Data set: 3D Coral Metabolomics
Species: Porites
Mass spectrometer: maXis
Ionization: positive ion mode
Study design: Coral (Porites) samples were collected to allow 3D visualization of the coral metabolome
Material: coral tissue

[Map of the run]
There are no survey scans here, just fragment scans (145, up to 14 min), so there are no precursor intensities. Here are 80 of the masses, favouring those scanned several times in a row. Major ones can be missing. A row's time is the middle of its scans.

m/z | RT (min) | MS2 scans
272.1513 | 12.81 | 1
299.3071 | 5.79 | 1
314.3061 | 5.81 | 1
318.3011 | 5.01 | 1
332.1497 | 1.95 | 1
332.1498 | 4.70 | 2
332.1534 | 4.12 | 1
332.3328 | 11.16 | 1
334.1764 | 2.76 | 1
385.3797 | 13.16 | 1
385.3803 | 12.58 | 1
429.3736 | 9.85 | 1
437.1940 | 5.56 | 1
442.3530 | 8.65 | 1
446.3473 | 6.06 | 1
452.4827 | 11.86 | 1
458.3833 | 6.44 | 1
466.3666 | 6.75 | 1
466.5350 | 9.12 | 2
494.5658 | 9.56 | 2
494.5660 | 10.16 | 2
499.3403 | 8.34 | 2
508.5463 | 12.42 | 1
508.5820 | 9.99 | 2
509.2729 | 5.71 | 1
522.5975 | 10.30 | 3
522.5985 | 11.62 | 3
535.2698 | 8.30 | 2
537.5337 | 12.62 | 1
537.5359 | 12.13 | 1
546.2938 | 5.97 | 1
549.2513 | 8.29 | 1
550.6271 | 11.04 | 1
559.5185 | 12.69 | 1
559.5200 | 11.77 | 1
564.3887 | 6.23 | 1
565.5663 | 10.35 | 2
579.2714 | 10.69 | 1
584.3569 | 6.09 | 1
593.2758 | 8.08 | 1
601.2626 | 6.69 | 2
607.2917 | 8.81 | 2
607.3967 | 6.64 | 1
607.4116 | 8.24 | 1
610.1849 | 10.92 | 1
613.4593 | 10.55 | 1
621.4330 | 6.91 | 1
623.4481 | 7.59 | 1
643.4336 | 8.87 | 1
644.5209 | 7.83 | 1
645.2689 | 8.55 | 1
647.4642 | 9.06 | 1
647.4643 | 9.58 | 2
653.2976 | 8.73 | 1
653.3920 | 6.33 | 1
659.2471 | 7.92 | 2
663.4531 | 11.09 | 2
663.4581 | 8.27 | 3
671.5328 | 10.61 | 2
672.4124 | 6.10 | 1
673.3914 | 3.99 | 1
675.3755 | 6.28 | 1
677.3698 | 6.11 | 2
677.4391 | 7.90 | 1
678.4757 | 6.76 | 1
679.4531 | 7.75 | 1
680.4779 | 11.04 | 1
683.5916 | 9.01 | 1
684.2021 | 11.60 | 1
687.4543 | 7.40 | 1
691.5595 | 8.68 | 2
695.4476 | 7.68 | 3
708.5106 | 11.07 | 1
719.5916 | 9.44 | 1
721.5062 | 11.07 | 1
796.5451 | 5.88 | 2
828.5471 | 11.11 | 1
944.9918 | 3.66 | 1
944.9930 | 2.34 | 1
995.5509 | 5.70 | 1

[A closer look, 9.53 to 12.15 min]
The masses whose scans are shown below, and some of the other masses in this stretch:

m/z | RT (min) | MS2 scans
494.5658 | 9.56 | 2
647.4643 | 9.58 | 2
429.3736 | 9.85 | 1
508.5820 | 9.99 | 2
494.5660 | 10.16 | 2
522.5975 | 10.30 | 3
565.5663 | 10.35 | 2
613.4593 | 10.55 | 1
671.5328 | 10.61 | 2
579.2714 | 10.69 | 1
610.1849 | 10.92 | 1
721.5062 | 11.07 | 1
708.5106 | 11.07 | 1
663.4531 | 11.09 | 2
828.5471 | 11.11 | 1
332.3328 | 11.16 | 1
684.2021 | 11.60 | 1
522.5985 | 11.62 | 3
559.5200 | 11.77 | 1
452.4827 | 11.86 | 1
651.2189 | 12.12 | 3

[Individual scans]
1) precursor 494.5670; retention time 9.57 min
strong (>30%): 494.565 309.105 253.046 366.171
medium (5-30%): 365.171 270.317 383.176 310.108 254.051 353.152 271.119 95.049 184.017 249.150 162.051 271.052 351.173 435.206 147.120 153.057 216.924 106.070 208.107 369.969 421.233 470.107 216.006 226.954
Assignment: Ion formula probably C34H72N+. This scan alone may not settle the call. Some main peaks are unassigned, so the spectrum may be mixed.

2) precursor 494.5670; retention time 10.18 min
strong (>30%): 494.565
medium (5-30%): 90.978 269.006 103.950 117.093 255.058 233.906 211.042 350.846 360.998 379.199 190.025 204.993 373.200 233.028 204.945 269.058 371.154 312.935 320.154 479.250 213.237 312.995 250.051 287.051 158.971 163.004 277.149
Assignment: Ion formula probably C34H72N+. This scan alone may not settle the call. Some main peaks are unassigned, so the spectrum may be mixed.

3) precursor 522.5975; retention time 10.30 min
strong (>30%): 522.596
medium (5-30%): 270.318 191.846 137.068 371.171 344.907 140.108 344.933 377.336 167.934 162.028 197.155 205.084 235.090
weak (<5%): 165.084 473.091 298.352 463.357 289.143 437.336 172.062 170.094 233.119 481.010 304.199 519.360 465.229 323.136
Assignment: Ion formula probably C36H76N+.

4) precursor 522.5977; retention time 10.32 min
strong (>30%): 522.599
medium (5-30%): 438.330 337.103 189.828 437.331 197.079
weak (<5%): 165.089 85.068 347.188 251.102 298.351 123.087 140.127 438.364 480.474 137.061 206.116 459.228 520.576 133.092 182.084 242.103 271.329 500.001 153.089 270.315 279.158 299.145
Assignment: Ion formula probably C36H76N+.

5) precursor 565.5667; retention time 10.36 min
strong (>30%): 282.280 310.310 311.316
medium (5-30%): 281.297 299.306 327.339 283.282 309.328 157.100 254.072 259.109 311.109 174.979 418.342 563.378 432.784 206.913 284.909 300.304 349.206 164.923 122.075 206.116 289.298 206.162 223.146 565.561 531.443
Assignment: Ion formula probably C36H73N2O2+. (p = 0.59).
Peaks: 565.561: C36H73N2O2+ (precursor) | 327.339: C20H43N2O+ | 310.310: C20H40NO+ | 309.328: C20H41N2+ | 299.306: C18H39N2O+ | 282.280: C18H36NO+ | 281.297: C18H37N2+
Structure candidates for C36H72N2O2 [M+H]+, most likely first: N-[2-(hexadecanoylamino)ethyl]octadecanamide, CCCCCCCCCCCCCCCCCC(=O)NCCNC(=O)CCCCCCCCCCCCCCC: 0.21 | N-[4-(hexadecanoylamino)butyl]hexadecanamide, CCCCCCCCCCCCCCCC(=O)NCCCCNC(=O)CCCCCCCCCCCCCCC: 0.06 | not listed: 0.73

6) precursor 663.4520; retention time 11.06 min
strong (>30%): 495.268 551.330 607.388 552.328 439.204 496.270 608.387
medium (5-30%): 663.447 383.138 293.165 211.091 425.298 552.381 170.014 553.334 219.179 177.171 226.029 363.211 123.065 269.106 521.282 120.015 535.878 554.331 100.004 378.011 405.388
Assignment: C42H63O4P, [M+H]+: Tris(2,4-di-tert-butylphenyl)phosphate or an isomer (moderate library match). CC(C)(C)c1ccc(OP(=O)(Oc2ccc(C(C)(C)C)cc2C(C)(C)C)Oc2ccc(C(C)(C)C)cc2C(C)(C)C)c(C(C)(C)C)c1. (Organic acids and derivatives > Organic phosphoric acids and derivatives).
Peaks: 663.447: C42H64O4P+ (precursor) | 607.388: C38H56O4P+ loss of C4H8 | 551.330: C34H48O4P+ loss of C8H16 | 495.268: C30H40O4P+ loss of C12H24 | 439.204: C26H32O4P+ | 383.138: C22H24O4P+

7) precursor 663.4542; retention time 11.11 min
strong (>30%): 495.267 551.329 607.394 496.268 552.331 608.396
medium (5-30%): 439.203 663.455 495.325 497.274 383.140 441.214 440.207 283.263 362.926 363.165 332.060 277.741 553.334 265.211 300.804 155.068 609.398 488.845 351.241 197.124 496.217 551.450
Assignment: [M+H]+ of C42H63O4P, probably Tris(2,4-di-tert-butylphenyl)phosphate, CC(C)(C)c1ccc(OP(=O)(Oc2ccc(C(C)(C)C)cc2C(C)(C)C)Oc2ccc(C(C)(C)C)cc2C(C)(C)C)c(C(C)(C)C)c1. (p = 0.80). Likely class: Organic phosphoric acids and derivatives.
Peaks: 663.455: C42H64O4P+ (precursor) | 607.394: C38H56O4P+ loss of C4H8 | 551.329: C34H48O4P+ loss of C8H16 | 495.267: C30H40O4P+ loss of C12H24 | 439.203: C26H32O4P+ | 383.140: C22H24O4P+
Structure candidates for C42H63O4P [M+H]+, most likely first: Tris(2,4-di-tert-butylphenyl)phosphate, CC(C)(C)c1ccc(OP(=O)(Oc2ccc(C(C)(C)C)cc2C(C)(C)C)Oc2ccc(C(C)(C)C)cc2C(C)(C)C)c(C(C)(C)C)c1: 0.80 | not listed: 0.20

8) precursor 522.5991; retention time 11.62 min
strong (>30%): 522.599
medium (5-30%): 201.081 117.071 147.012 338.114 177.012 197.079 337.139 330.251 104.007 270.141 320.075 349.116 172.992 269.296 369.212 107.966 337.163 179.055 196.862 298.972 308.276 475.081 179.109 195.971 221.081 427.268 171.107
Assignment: Ion formula probably C36H76N+. This scan alone may not settle the call. Some main peaks are unassigned, so the spectrum may be mixed.

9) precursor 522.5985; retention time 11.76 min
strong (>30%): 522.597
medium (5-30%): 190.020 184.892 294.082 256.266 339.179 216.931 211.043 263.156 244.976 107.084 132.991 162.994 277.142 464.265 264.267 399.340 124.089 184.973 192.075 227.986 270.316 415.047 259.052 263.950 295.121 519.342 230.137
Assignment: Ion formula probably C36H76N+. This scan alone may not settle the call.

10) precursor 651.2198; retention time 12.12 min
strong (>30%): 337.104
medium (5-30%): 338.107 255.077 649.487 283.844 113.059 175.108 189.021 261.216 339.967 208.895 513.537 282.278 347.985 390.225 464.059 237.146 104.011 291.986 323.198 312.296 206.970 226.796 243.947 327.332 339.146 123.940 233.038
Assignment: Ion formula probably C36H36NaO10+. (p = 0.57).
Peaks: 339.146: C17H23O7+ | 337.104: C18H18NaO5+ | 255.077: C17H12NaO+ | 237.146: C12H22NaO3+ | 175.108: C10H16NaO+ | 113.059: C6H9O2+

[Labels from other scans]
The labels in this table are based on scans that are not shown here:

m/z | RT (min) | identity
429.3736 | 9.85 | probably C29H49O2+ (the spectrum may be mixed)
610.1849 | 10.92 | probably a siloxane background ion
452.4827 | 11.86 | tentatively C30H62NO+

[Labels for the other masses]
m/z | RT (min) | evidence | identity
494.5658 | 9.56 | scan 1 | tentatively C34H72N+ (the spectrum may be mixed)
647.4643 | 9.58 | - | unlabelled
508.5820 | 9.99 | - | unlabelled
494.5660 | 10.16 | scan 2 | tentatively C34H72N+ (the spectrum may be mixed)
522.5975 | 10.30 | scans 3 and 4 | tentatively C36H76N+
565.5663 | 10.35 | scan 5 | tentatively C36H73N2O2+
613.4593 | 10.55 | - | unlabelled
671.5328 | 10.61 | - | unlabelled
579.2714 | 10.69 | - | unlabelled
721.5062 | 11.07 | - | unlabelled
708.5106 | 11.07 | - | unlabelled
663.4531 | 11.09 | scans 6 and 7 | likely Tris(2,4-di-tert-butylphenyl)phosphate, C42H63O4P [M+H]+, usually a lab contaminant
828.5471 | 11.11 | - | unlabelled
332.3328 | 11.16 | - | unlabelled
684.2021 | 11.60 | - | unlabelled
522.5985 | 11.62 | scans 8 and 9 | tentatively C36H76N+ (the spectrum may be mixed)
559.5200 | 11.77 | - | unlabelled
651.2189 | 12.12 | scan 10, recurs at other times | tentatively C36H36NaO10+ (perhaps background, or a peak's tail)